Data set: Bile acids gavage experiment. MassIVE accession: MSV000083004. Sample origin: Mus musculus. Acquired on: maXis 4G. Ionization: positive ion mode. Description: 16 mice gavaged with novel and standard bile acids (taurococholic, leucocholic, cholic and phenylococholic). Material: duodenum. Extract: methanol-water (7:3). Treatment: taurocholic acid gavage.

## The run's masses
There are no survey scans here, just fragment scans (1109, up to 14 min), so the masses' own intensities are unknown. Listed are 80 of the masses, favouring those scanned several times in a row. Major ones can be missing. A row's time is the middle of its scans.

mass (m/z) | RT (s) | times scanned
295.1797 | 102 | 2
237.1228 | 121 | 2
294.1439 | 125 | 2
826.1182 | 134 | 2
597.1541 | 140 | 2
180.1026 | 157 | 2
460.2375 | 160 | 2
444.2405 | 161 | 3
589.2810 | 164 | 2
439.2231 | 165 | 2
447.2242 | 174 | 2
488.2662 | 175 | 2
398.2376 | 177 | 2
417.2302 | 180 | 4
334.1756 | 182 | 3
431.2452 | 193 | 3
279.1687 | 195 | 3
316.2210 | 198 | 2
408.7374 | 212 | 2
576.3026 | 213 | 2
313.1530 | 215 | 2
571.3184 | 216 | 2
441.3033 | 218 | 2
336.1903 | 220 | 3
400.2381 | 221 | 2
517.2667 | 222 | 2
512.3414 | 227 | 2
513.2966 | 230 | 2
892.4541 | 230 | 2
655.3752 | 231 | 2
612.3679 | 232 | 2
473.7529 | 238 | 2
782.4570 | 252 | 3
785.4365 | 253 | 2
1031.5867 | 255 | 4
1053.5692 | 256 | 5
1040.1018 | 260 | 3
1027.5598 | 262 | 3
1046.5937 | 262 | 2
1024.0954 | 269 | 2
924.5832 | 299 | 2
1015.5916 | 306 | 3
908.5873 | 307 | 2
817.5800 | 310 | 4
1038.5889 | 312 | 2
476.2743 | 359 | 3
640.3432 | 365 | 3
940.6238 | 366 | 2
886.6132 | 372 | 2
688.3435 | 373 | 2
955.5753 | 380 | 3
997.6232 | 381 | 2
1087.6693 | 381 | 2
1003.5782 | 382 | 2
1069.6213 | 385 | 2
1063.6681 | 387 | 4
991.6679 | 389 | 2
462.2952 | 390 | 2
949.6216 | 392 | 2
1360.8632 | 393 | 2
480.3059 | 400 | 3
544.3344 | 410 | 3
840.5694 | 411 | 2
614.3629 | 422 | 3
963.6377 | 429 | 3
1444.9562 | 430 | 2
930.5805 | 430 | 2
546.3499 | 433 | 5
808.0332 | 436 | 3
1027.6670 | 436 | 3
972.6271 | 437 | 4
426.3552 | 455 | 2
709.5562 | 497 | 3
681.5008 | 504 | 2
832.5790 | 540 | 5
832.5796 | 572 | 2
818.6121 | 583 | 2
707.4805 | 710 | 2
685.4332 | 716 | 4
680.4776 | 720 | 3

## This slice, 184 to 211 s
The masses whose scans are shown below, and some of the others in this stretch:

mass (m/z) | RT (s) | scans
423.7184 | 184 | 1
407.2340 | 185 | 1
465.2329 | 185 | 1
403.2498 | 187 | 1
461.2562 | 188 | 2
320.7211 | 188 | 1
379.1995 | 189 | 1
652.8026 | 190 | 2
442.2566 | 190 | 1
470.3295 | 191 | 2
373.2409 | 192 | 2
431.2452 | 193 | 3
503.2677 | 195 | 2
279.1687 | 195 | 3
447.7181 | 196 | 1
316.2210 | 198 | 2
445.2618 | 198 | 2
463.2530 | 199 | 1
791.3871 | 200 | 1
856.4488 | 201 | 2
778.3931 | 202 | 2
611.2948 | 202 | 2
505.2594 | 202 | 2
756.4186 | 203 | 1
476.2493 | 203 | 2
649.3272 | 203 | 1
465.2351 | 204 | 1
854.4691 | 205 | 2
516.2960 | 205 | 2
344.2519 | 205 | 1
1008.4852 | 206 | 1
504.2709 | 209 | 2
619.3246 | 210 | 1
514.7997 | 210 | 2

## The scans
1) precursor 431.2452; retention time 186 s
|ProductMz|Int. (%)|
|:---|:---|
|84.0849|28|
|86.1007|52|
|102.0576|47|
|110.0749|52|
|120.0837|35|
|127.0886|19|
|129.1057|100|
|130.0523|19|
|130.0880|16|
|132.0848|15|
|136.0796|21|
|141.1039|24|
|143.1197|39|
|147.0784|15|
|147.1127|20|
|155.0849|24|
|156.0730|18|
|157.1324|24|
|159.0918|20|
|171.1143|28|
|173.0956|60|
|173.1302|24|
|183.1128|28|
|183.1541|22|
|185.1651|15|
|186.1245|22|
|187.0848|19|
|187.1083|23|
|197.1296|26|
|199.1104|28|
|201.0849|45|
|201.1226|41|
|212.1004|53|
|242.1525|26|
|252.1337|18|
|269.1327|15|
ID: Low-mass fragments fit 159.0918 C10H11N2+, 155.0849 C12H11+, 147.1127 C6H15N2O2+. Commonly read as 159.0918 (tryptophan immonium), though other structures fit. Formula: undetermined. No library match.

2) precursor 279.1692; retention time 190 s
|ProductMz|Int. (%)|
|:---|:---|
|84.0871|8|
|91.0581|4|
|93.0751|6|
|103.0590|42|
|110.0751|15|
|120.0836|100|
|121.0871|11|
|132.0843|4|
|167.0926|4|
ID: Composition C15H23N2O3+; not identified further. This scan alone may not settle the call. Some main peaks are unassigned, so the spectrum may be mixed.

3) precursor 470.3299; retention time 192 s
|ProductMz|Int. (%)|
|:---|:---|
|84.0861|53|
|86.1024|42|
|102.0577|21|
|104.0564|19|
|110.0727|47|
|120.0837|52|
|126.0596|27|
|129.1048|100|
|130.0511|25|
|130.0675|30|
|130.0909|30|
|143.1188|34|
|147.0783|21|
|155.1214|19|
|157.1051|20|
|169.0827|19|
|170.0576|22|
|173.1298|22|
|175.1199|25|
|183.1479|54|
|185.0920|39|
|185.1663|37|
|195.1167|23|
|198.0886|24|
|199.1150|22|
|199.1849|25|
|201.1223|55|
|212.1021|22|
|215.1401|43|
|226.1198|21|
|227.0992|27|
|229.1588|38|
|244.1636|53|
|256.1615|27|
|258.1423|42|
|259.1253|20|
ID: Low-mass fragments fit 143.1188 C7H15N2O+. Formula: undetermined. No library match.

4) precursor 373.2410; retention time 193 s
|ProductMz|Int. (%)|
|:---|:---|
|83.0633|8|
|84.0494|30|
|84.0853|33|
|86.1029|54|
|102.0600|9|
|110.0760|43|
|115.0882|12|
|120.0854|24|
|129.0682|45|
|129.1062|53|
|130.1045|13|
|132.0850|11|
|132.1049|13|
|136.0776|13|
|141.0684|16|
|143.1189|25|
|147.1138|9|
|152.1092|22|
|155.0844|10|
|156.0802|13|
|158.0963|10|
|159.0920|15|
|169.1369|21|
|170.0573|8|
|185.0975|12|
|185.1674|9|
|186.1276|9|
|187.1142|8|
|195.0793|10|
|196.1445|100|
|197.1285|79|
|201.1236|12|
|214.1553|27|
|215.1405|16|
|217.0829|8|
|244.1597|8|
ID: Best ion formula, uncertain: C17H33N4O5+. This scan alone may not settle the call. Some main peaks are unassigned, so the spectrum may be mixed.

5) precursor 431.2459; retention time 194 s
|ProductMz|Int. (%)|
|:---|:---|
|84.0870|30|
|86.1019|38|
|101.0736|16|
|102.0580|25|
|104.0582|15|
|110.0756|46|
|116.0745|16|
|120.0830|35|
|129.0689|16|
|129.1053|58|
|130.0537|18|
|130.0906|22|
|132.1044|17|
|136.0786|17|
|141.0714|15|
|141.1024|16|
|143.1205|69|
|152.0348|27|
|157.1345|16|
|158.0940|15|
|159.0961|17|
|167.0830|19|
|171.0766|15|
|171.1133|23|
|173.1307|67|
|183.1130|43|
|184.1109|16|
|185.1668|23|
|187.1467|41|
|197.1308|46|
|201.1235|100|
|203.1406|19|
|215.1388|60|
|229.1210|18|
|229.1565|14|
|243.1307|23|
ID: Best ion formula, uncertain: C19H35N4O7+. This scan alone may not settle the call.

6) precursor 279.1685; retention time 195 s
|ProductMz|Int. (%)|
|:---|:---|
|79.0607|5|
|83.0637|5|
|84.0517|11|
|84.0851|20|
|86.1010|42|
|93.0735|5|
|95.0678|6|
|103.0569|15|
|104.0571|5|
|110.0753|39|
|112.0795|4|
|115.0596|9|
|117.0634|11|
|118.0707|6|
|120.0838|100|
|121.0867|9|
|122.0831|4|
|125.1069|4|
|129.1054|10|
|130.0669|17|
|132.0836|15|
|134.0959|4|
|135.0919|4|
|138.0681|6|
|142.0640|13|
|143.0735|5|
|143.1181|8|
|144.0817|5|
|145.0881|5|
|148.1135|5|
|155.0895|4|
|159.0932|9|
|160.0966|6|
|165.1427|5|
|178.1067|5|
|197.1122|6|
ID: Composition C15H23N2O3+; not identified further. Some main peaks are unassigned, so the spectrum may be mixed.

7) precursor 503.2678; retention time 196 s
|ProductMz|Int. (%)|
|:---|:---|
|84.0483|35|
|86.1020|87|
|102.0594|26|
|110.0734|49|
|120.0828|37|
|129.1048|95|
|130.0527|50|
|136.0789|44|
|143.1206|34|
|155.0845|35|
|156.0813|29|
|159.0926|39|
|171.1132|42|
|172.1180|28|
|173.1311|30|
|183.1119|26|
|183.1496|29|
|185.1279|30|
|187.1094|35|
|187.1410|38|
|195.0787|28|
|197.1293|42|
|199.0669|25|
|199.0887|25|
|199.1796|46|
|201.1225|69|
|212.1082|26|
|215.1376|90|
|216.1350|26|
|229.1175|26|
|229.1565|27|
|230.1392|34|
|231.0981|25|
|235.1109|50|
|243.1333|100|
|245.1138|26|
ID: Best ion formula, uncertain: C22H39N4O9+. This spectrum alone may not be enough to confirm it.
Structure candidates for C22H38N4O9 [M+H]+, most likely first: CC(=CC(=O)N(O)CCCC(N)C(=O)OCCC(C)=CC(=O)N(O)CCCC(N)C(=O)O)CCO (0.23); none of these (0.77)
Annotated peaks: 245.1138 C10H17N2O5+; 243.1333 C11H19N2O4+; 231.0981 C9H15N2O5+; 230.1392 C11H20NO4+; 229.1565 C14H19N3+•; 229.1175 C10H17N2O4+; 216.1350 C9H18N3O3+; 212.1082 C14H14NO+; 201.1225 C9H17N2O3+; 199.1796 C11H23N2O+; 197.1293 C10H17N2O2+; 195.0787 C12H9N3+•; 185.1279 C9H17N2O2+; 183.1496 C10H19N2O+; 183.1119 C9H15N2O2+; 171.1132 C8H15N2O2+; 159.0926 C10H11N2+; 156.0813 C11H10N+; 130.0527 C8H6N2+•

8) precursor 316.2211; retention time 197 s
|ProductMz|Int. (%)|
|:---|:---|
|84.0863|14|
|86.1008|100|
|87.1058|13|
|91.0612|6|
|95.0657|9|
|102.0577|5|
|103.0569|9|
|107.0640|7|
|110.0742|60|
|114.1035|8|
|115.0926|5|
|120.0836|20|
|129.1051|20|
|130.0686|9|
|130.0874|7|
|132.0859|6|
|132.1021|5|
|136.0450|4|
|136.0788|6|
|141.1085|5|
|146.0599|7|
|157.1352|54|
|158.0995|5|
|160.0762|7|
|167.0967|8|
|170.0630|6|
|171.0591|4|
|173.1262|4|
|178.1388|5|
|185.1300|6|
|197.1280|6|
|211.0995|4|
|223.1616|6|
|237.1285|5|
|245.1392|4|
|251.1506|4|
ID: Best ion formula, uncertain: C15H30N3O4+. This scan alone may not settle the call. Some main peaks are unassigned, so the spectrum may be mixed.

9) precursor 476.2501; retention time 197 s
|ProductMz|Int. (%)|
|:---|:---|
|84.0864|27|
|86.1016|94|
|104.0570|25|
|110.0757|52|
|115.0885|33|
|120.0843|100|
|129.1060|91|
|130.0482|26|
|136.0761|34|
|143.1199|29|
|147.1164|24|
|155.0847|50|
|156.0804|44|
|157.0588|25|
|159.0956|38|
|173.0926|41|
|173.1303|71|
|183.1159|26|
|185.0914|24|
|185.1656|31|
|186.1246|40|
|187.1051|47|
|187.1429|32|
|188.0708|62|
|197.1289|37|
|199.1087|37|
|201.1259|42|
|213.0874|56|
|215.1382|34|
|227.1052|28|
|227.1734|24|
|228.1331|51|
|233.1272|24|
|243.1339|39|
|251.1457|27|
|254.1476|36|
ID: Low-mass fragments fit 156.0804 C11H10N+, 147.1164 C11H15+, 136.0761 C8H10NO+. Commonly read as 136.0761 (tyrosine immonium), though other structures fit. Formula: undetermined. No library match.

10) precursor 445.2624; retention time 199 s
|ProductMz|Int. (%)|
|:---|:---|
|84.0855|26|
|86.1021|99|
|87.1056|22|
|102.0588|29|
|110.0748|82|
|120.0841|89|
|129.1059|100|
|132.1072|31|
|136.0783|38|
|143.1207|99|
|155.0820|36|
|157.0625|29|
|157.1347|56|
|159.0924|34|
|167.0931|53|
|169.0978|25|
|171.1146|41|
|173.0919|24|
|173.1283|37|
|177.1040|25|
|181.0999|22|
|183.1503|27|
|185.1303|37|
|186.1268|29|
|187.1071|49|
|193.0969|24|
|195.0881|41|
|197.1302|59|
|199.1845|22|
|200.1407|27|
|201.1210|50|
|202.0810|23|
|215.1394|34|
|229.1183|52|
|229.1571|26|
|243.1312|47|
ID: Best ion formula, uncertain: C20H37N4O7+. This scan alone may not settle the call.

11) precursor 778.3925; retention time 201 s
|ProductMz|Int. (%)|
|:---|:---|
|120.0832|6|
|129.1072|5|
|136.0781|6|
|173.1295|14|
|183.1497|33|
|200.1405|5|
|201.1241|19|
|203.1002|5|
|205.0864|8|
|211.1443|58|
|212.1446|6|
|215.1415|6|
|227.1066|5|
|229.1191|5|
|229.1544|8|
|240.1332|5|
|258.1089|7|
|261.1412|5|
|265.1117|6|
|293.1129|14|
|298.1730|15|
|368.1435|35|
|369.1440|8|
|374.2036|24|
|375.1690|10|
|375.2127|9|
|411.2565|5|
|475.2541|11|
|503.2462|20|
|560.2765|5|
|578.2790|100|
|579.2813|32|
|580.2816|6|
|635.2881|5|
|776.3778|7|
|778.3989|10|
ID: Likely formula C36H55N7O12 ([M+H]+, ion C36H56N7O12+). Class: Polypeptides.
Annotated peaks: 778.3989 C36H56N7O12+ (precursor); 578.2790 C22H40N7O11+; 503.2462 C20H35N6O9+; 368.1435 C28H18N+; 298.1730 C9H24N5O6+; 293.1129 C14H17N2O5+; 229.1544 C11H21N2O3+; 227.1066 C15H15O2+; 212.1446 C15H18N+; 211.1443 C11H19N2O2+; 205.0864 C12H13O3+; 201.1241 C9H17N2O3+; 183.1497 C10H19N2O+; 173.1295 C8H17N2O2+

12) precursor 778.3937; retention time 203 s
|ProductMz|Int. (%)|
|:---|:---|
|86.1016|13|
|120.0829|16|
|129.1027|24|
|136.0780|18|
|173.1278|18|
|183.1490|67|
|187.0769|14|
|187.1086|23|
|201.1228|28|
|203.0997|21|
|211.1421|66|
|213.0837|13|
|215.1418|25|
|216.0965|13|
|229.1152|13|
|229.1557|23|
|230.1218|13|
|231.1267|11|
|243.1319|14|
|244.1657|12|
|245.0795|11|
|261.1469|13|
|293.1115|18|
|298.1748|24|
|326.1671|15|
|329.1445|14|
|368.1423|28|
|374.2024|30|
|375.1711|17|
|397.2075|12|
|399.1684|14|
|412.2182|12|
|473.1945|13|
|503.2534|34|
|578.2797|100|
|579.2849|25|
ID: Best ion formula, uncertain: C36H56N7O12+.
Structure candidates for C36H55N7O12 [M+H]+, most likely first: CCC(C)C(NC(=O)C1CCCN1C(=O)C(NC(=O)C(N)C(C)O)C(C)C)C(=O)NC(Cc1ccc(O)cc1)C(=O)NC(CCC(=O)O)C(=O)NCC(=O)O (0.21); none of these (0.79)
Annotated peaks: 473.1945 C24H29N2O8+; 261.1469 C12H17N6O+; 244.1657 C11H22N3O3+; 243.1319 C9H17N5O3+•; 231.1267 C14H17NO2+•; 229.1557 C11H21N2O3+; 229.1152 C5H17N4O6+; 216.0965 C6H12N6O3+•; 215.1418 C13H17N3+•; 213.0837 C4H13N4O6+; 211.1421 C9H17N5O+•; 201.1228 C9H17N2O3+; 187.1086 C8H15N2O3+; 183.1490 C10H19N2O+; 173.1278 C8H17N2O2+; 129.1027 C6H13N2O+

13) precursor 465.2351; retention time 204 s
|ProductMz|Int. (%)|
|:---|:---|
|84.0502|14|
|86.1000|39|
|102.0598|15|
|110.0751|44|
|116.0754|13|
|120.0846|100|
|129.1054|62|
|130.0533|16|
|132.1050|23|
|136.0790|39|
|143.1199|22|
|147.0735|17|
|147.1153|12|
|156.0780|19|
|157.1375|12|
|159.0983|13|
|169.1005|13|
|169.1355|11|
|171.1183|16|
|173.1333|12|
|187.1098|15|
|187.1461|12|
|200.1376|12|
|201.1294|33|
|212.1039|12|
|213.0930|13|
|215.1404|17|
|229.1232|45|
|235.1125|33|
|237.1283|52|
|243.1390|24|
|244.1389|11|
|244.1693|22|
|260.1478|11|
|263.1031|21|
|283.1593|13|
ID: Low-mass fragments fit 173.1333 C13H17+, 169.1005 C13H13+. Formula: undetermined. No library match.

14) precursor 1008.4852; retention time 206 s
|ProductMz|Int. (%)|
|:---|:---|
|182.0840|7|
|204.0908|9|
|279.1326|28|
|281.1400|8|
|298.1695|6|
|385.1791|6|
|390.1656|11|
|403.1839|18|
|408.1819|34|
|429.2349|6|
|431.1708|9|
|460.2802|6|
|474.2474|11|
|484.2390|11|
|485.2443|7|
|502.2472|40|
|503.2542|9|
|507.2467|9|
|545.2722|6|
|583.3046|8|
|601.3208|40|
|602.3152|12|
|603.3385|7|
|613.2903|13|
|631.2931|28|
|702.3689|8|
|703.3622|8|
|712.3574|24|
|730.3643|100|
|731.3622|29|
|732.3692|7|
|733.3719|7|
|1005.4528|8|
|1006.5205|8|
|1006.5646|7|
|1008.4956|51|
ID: Best ion formula, uncertain: C45H70N9O17+.

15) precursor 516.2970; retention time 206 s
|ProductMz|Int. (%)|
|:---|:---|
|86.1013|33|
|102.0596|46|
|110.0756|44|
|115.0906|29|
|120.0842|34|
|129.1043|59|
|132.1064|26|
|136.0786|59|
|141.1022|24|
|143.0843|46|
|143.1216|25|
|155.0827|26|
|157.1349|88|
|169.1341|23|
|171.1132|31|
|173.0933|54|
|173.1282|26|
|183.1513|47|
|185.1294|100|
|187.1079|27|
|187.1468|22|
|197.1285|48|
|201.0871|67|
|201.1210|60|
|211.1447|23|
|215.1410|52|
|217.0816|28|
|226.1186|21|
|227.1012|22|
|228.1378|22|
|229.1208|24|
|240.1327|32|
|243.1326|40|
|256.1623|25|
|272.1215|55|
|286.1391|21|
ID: Low-mass fragments fit 171.1132 C8H15N2O2+, 169.1341 C9H17N2O+. Formula: undetermined. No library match.

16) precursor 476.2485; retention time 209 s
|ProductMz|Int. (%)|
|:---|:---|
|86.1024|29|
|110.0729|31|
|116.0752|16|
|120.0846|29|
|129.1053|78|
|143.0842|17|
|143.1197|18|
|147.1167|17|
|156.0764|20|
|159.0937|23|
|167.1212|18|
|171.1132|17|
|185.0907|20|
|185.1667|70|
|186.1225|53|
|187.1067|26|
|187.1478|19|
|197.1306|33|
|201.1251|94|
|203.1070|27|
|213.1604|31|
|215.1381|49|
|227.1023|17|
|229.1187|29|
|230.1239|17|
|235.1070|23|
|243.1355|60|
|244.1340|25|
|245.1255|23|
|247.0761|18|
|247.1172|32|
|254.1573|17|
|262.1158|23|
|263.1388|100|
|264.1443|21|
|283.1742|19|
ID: Low-mass fragments fit 156.0764 C6H10N3O2+, 147.1167 C11H15+. Formula: undetermined. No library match.

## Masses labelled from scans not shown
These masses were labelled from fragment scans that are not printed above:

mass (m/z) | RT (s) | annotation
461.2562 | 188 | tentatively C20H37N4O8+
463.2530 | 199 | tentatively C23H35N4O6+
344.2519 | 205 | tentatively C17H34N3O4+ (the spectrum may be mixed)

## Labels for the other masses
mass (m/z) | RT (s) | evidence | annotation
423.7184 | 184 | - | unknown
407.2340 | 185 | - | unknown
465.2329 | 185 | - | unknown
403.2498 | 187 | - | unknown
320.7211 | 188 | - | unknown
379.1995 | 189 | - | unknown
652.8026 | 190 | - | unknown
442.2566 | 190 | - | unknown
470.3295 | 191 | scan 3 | unknown
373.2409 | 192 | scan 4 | tentatively C17H33N4O5+ (the spectrum may be mixed)
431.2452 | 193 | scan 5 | tentatively C19H35N4O7+
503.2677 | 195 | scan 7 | tentatively C22H39N4O9+
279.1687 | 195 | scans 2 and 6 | probably C15H23N2O3+ (the spectrum may be mixed)
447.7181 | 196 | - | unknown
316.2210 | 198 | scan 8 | tentatively C15H30N3O4+ (the spectrum may be mixed)
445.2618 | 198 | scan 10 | tentatively C20H37N4O7+
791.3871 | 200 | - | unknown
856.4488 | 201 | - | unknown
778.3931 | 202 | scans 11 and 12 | probably C36H55N7O12 [M+H]+
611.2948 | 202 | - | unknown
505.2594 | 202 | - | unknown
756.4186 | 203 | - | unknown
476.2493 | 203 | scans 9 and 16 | unknown
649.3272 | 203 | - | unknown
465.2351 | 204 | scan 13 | unknown
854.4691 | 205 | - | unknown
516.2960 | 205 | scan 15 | unknown
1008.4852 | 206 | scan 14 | tentatively C45H70N9O17+
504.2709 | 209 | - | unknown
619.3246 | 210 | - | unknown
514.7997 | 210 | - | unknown